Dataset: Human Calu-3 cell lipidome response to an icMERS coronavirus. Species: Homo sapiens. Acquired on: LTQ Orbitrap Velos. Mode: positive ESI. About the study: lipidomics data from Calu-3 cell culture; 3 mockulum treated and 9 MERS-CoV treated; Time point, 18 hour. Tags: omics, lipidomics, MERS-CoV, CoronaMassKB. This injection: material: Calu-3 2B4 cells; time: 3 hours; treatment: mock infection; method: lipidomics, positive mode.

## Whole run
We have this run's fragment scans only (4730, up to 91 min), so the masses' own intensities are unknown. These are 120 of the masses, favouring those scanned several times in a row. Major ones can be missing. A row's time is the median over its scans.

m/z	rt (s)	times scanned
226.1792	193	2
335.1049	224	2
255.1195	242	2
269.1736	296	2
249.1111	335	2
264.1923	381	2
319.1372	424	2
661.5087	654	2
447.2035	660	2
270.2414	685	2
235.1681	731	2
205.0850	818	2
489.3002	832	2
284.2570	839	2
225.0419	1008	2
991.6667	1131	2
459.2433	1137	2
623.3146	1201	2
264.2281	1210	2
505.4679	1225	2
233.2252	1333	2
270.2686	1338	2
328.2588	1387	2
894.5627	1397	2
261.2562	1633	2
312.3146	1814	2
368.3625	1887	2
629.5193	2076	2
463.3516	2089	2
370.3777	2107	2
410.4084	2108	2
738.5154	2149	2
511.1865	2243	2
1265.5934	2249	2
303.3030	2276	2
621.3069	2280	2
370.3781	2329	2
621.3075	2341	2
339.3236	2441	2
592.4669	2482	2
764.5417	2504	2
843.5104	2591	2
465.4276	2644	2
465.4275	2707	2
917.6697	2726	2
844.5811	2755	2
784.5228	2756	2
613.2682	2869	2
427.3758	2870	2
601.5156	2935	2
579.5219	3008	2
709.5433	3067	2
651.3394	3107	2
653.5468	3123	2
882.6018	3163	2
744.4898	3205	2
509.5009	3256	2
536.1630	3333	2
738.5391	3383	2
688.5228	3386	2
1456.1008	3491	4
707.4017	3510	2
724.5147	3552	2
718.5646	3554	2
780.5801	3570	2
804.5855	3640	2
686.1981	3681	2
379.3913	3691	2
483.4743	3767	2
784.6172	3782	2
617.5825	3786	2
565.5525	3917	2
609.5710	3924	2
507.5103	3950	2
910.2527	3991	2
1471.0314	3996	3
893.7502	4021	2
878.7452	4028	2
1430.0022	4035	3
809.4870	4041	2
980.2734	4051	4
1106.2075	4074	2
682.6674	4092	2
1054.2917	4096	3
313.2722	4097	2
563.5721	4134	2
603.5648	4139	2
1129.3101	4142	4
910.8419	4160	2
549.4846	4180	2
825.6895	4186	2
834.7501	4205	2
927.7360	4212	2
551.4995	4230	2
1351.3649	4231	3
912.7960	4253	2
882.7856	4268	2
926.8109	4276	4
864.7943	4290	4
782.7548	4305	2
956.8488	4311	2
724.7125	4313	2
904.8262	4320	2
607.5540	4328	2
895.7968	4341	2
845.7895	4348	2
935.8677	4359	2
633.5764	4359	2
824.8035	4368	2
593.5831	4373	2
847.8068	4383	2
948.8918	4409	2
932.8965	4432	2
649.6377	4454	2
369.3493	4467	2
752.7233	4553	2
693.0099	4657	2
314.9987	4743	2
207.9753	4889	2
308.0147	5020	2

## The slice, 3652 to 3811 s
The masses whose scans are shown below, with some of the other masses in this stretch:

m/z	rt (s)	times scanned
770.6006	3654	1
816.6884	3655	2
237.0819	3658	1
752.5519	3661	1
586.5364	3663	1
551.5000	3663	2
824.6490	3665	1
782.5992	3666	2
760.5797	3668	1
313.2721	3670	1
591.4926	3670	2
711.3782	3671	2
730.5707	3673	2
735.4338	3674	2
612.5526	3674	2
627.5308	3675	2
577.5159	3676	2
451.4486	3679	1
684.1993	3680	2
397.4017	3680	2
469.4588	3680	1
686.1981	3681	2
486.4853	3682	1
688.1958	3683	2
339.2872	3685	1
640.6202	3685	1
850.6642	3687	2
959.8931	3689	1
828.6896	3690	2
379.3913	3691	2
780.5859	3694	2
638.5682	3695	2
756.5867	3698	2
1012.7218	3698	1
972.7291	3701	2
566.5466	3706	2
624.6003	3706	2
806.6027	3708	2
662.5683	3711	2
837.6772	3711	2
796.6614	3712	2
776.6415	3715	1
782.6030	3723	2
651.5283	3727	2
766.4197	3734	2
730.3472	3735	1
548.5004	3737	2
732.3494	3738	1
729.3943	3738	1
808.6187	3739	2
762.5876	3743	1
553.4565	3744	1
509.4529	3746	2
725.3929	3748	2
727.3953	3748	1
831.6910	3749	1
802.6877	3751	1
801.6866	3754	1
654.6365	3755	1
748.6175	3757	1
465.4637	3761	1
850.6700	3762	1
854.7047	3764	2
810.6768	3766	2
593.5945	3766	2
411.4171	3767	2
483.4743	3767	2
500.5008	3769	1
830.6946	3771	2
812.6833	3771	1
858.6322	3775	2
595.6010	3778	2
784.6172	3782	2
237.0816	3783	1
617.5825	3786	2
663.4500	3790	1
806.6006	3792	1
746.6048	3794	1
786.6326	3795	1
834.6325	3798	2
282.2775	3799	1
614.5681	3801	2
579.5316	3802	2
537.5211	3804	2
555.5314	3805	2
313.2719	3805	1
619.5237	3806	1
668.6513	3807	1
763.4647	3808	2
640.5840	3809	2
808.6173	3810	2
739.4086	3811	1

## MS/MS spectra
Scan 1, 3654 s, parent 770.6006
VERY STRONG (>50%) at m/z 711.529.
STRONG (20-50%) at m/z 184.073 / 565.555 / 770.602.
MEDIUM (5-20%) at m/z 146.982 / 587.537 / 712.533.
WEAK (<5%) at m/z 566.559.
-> Precursor loses C3H9N to 711.529. Peaks explained: 711.529 C39H77NaO7P+, 565.555 C37H73O3+, 146.982 C2H5NaO4P+. Ion formula probably C42H86NNaO7P+. Class: Glycerophospholipids.

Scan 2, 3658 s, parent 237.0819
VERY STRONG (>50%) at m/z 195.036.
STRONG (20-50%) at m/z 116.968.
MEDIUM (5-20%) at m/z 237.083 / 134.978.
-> Reads as inorganic or metal-containing ion.

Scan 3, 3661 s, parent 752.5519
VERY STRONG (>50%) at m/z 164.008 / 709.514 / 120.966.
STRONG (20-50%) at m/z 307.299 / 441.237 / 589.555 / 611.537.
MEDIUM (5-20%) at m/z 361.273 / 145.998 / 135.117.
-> Precursor loses C2H8NO4P to 611.537. Ion formula probably C41H80NNaO7P+. Another ion of the same compound would help confirm this.

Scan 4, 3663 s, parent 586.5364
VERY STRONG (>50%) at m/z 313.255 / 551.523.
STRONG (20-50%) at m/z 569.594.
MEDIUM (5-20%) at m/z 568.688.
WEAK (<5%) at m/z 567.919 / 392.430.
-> Ion formula probably C35H72NO5+. This scan alone may not settle the call.

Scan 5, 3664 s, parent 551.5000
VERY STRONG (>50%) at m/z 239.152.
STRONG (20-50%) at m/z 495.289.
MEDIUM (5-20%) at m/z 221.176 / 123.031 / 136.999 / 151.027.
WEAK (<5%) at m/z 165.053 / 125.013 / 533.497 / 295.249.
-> Ion formula probably C35H67O4+. This scan alone may not settle the call.

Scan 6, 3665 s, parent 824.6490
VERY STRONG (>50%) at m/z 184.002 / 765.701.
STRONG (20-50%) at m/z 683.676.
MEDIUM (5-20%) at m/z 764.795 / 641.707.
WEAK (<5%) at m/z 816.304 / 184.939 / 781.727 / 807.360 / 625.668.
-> Ion formula probably C48H91NO7P+. This scan alone may not settle the call.

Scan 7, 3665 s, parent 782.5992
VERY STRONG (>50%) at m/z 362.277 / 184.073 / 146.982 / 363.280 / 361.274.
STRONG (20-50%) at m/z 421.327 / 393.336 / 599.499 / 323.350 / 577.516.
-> Peaks explained: 361.274 C23H37O3+, 184.073 C5H15NO4P+. Composition C45H85NO7P+; not identified further. Class: Glycerophospholipids.

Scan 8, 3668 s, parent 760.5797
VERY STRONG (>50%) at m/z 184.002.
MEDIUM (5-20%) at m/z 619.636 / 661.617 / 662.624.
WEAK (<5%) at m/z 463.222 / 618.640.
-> Ion formula probably C42H83NO8P+. This scan alone may not settle the call.

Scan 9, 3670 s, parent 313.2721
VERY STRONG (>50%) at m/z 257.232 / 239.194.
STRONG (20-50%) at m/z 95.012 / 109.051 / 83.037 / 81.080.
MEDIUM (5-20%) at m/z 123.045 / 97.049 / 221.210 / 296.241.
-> Composition C19H37O3+; not identified further. This scan alone may not settle the call. Much of the strong signal is not assigned to this ion.

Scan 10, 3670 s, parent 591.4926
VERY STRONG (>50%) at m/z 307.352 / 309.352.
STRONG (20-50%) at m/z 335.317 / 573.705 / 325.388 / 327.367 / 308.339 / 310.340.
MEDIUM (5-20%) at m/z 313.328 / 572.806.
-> Composition C35H68NaO5+; not identified further. This scan alone may not settle the call.

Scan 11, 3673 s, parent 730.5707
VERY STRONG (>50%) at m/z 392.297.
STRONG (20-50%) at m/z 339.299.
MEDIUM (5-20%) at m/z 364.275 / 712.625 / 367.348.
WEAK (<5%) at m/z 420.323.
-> Composition C41H81NO7P+; not identified further. This scan alone may not settle the call.

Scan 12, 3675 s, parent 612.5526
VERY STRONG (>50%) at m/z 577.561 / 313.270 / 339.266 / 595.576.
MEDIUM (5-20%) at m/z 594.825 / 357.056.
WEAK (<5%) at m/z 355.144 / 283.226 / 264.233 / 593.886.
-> Composition C37H74NO5+; not identified further. This scan alone may not settle the call. Much of the strong signal is not assigned to this ion.

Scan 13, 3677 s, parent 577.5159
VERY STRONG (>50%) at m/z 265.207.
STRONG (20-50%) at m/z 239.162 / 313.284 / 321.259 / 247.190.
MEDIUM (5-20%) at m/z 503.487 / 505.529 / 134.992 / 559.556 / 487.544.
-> Ion formula probably C37H69O4+. This scan alone may not settle the call.

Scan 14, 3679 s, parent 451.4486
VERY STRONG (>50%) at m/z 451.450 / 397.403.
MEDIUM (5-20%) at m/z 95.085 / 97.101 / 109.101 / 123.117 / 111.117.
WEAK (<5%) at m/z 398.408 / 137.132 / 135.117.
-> Candidate ion formulas, none certain: C30H59O2+, score 0.87. If C30H59O2+: fragment formulas: 397.403 C26H53O2+, 109.101 C8H13+, 97.101 C7H13+, 95.085 C7H11+. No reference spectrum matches.

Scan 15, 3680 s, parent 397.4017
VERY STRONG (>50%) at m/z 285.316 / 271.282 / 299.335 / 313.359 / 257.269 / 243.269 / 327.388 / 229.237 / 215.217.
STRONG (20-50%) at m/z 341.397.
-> Fragments: 285.316 C19H41O+, 243.269 C16H35O+. Ion formula probably C26H53O2+. Much of the strong signal is not assigned to this ion.

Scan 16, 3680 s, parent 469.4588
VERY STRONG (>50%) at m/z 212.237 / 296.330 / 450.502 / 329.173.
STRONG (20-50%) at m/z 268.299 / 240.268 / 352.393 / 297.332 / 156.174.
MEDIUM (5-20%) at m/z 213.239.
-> Ion formula probably C30H61O3+. This scan alone may not settle the call.

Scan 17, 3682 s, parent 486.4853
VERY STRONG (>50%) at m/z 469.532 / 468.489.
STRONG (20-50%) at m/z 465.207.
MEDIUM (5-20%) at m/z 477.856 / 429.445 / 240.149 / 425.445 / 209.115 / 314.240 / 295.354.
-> Ion formula probably C30H64NO3+. This scan alone may not settle the call.

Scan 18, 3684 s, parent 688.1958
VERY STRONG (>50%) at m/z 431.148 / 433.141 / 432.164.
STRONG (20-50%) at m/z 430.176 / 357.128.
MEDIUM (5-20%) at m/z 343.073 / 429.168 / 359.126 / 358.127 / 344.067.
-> Candidate ion formulas, none certain: C29H39NO16P+, score 0.16. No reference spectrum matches.

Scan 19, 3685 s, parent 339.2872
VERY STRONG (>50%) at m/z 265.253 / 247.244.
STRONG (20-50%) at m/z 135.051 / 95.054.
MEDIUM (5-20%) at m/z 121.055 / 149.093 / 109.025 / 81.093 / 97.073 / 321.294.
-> C21H39O3+; most likely C21H38O3 as [M+H]+. No structure assigned.

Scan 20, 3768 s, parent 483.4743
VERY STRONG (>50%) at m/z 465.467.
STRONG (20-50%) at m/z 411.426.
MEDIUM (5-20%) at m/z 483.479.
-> C31H63O3+; most likely C31H62O3 as [M+H]+. No structure assigned. Class: Fatty Acyls.

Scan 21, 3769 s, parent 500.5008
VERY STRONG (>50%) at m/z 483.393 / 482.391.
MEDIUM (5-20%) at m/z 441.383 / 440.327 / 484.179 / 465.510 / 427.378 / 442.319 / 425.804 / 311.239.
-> Ion formula probably C31H66NO3+. This scan alone may not settle the call. Much of the strong signal is not assigned to this ion.

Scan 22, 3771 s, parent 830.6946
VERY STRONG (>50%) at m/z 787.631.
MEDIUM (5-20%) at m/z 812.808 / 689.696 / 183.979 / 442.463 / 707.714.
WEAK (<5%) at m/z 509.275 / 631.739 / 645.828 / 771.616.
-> Ion formula probably C48H97NO7P+. This scan alone may not settle the call. Much of the strong signal is not assigned to this ion.

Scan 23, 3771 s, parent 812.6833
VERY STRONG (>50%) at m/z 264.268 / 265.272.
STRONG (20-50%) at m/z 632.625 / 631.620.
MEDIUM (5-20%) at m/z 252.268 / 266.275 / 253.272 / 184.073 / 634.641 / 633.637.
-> Precursor loses C6H12O6 to 632.625. Ion formula probably C48H95NO6P+. Another ion of the same compound would help confirm this.

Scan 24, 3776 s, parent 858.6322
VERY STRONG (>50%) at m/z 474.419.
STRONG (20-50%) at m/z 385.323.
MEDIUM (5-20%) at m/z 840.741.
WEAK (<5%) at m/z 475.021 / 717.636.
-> Composition C51H89NO7P+; not identified further. Class: Glycerophospholipids. This scan alone may not settle the call.

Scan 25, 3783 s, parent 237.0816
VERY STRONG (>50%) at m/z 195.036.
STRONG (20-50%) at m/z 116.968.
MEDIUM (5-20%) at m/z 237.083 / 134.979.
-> Reads as inorganic or metal-containing ion.

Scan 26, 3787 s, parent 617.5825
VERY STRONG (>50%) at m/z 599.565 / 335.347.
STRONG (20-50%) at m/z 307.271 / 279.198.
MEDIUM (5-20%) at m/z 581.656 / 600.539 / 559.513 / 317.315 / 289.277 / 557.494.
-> Ion formula probably C41H77O3+. This scan alone may not settle the call.

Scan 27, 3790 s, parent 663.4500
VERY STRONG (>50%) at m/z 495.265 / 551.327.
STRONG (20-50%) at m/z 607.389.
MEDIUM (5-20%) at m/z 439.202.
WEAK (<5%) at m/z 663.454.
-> Precursor loses C4H8 to 607.389. Fragments: 607.389 C38H56O4P+, 551.327 C34H48O4P+, 495.265 C30H40O4P+, 439.202 C26H32O4P+. Likely Tris(2,4-di-tert-butylphenyl)phosphate, CC(C)(C)c1ccc(OP(=O)(Oc2ccc(C(C)(C)C)cc2C(C)(C)C)Oc2ccc(C(C)(C)C)cc2C(C)(C)C)c(C(C)(C)C)c1 or a close isomer (C42H63O4P, [M+H]+). Class: Organic phosphoric acids and derivatives.
Possible structures for C42H63O4P [M+H]+ (probability): Tris(2,4-di-tert-butylphenyl)phosphate, CC(C)(C)c1ccc(OP(=O)(Oc2ccc(C(C)(C)C)cc2C(C)(C)C)Oc2ccc(C(C)(C)C)cc2C(C)(C)C)c(C(C)(C)C)c1 (40%); tris(3,5-ditert-butylphenyl) phosphate, CC(C)(C)c1cc(OP(=O)(Oc2cc(C(C)(C)C)cc(C(C)(C)C)c2)Oc2cc(C(C)(C)C)cc(C(C)(C)C)c2)cc(C(C)(C)C)c1 (4%); none of these (56%)

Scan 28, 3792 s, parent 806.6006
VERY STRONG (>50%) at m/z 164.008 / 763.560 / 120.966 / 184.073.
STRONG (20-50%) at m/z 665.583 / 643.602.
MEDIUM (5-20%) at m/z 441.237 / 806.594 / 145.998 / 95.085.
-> Precursor loses C2H8NO4P to 665.583. Assigned ions: 763.560 C43H81NaO7P+, 164.008 C2H8NNaO4P+, 145.998 C2H6NNaO3P+. Ion formula probably C45H86NNaO7P+. Class: Glycerophospholipids.

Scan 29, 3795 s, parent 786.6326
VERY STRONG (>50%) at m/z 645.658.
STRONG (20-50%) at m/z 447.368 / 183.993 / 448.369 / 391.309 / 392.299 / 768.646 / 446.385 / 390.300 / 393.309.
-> Ion formula probably C45H89NO7P+.

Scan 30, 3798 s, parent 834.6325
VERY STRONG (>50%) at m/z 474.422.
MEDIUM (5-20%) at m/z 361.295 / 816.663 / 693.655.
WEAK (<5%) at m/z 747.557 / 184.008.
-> Composition C49H89NO7P+; not identified further. Class: Glycerophospholipids. This scan alone may not settle the call.

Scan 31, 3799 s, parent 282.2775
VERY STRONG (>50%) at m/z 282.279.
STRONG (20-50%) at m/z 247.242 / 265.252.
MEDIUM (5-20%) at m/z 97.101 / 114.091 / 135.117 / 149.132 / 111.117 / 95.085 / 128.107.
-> Precursor loses NH3 to 265.252, H2O + NH3 to 247.242. Fragments: 265.252 C18H33O+, 247.242 C18H31+, 149.132 C11H17+, 135.117 C10H15+, 114.091 C6H12NO+, 97.101 C7H13+. Tentatively the lipid FA 18:1 amide (C18H35NO, [M+H]+).

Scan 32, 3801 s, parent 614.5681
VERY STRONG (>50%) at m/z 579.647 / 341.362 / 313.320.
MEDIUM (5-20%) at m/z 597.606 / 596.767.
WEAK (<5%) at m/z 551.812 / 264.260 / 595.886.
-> Composition C37H76NO5+; not identified further. This scan alone may not settle the call. Much of the strong signal is not assigned to this ion.

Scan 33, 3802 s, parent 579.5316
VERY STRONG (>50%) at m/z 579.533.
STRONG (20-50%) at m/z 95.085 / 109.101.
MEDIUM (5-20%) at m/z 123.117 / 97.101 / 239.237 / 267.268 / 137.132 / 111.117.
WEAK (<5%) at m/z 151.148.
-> Assigned ions: 123.117 C9H15+, 109.101 C8H13+, 97.101 C7H13+, 95.085 C7H11+. Ion formula probably C37H71O4+.

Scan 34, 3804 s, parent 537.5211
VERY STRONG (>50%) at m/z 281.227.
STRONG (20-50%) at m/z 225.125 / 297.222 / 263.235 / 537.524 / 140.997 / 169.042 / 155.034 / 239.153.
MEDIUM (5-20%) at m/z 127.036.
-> Low-mass fragments fit 155.034 C7H7O4+. Formula: undetermined. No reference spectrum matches.

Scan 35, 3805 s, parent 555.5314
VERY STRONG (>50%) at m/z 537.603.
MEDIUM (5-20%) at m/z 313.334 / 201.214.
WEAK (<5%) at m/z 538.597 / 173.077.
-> Ion formula probably C35H71O4+. This scan alone may not settle the call. Much of the strong signal is not assigned to this ion.

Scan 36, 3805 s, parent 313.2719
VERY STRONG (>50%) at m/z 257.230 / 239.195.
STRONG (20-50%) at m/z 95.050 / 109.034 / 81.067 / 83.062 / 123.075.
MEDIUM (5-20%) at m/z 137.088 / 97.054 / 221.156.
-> Ion formula probably C19H37O3+. This scan alone may not settle the call. Much of the strong signal is not assigned to this ion.

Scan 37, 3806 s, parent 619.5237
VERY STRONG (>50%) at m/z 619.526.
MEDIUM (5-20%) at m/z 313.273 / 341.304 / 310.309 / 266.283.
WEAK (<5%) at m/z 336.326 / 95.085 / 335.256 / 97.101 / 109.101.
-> Assigned ions: 341.304 C21H41O3+, 313.273 C19H37O3+. C37H72NaO5+; most likely C37H72O5 as [M+Na]+. No structure assigned. Class: Glycerolipids.

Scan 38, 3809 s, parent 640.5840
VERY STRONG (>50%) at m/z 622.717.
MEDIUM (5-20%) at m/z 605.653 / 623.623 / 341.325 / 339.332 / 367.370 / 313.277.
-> Ion formula probably C39H78NO5+. This scan alone may not settle the call. Much of the strong signal is not assigned to this ion.

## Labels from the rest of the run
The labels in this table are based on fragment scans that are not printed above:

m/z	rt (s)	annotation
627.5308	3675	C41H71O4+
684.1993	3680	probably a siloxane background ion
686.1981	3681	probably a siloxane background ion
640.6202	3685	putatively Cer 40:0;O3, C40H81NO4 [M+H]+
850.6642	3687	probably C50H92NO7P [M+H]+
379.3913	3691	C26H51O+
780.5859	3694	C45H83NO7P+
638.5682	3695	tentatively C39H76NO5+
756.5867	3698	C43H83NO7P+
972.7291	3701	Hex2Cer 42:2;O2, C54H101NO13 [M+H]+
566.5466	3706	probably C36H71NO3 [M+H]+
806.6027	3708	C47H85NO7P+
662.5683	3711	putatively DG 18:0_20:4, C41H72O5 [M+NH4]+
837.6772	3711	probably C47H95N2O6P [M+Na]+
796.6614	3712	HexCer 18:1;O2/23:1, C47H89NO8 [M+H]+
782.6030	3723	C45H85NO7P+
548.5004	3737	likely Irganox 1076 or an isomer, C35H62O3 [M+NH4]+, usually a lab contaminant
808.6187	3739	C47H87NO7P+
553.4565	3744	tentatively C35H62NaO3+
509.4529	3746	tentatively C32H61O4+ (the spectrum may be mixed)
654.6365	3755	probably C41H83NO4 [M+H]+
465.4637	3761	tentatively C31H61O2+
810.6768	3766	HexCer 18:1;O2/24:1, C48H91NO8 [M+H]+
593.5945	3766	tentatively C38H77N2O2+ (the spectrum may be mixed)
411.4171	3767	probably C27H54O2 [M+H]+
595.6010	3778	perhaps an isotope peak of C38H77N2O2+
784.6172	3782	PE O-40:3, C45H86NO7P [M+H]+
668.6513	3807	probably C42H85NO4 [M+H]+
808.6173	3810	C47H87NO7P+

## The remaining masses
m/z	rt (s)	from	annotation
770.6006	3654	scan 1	tentatively C42H86NNaO7P+
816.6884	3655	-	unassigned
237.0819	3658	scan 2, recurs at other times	probably an inorganic or metal-containing ion (perhaps background, or a peak's tail)
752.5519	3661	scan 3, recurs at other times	tentatively C41H80NNaO7P+ (perhaps background, or a peak's tail)
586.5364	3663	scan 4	tentatively C35H72NO5+
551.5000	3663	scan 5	tentatively C35H67O4+
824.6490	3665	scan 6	tentatively C48H91NO7P+
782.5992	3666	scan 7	C45H85NO7P+
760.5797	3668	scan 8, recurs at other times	tentatively C42H83NO8P+ (perhaps background, or a peak's tail)
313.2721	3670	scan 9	probably C19H37O3+ (the spectrum may be mixed)
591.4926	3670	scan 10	probably C35H68NaO5+
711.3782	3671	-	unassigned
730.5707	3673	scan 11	probably C41H81NO7P+
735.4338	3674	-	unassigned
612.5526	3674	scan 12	probably C37H74NO5+ (the spectrum may be mixed)
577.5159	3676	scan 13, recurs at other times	tentatively C37H69O4+ (perhaps background, or a peak's tail)
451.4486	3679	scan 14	unassigned
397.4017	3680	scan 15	tentatively C26H53O2+ (the spectrum may be mixed)
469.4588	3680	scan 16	tentatively C30H61O3+
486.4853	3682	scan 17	tentatively C30H64NO3+
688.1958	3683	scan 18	unassigned
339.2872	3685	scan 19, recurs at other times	probably C21H38O3 [M+H]+ (perhaps background, or a peak's tail)
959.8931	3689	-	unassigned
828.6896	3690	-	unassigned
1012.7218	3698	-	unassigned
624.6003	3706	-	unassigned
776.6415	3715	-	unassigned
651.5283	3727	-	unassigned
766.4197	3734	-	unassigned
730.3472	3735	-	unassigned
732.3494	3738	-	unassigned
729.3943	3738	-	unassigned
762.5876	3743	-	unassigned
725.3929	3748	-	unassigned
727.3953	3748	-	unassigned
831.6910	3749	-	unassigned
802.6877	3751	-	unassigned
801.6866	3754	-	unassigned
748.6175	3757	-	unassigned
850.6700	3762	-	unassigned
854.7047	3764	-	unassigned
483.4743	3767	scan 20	probably C31H62O3 [M+H]+
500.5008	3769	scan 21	tentatively C31H66NO3+ (the spectrum may be mixed)
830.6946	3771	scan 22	tentatively C48H97NO7P+ (the spectrum may be mixed)
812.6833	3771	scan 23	tentatively C48H95NO6P+
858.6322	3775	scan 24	probably C51H89NO7P+
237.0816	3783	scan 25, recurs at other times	probably an inorganic or metal-containing ion (perhaps background, or a peak's tail)
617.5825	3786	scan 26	tentatively C41H77O3+
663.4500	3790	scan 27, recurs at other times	likely Tris(2,4-di-tert-butylphenyl)phosphate or an isomer, C42H63O4P [M+H]+, usually a lab contaminant (perhaps background, or a peak's tail)
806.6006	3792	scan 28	tentatively C45H86NNaO7P+
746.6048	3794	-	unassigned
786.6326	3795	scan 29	tentatively C45H89NO7P+
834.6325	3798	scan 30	probably C49H89NO7P+
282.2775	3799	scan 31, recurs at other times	tentatively FA 18:1 amide, C18H35NO [M+H]+, usually a lab contaminant (perhaps background, or a peak's tail)
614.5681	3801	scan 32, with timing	probably [M+NH4]+ of the molecule that gives 619.5237 (C37H72O5)
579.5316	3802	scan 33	tentatively C37H71O4+
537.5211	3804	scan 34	unassigned
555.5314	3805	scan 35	tentatively C35H71O4+ (the spectrum may be mixed)
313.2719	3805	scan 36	tentatively C19H37O3+ (the spectrum may be mixed)
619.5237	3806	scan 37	probably C37H72O5 [M+Na]+
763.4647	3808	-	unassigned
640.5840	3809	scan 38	tentatively C39H78NO5+ (the spectrum may be mixed)
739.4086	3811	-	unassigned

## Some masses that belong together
- At 3806 s, 2 masses probably come from one molecule, C37H72O5: 619.5237 [M+Na]+ and 614.5681 [M+NH4]+.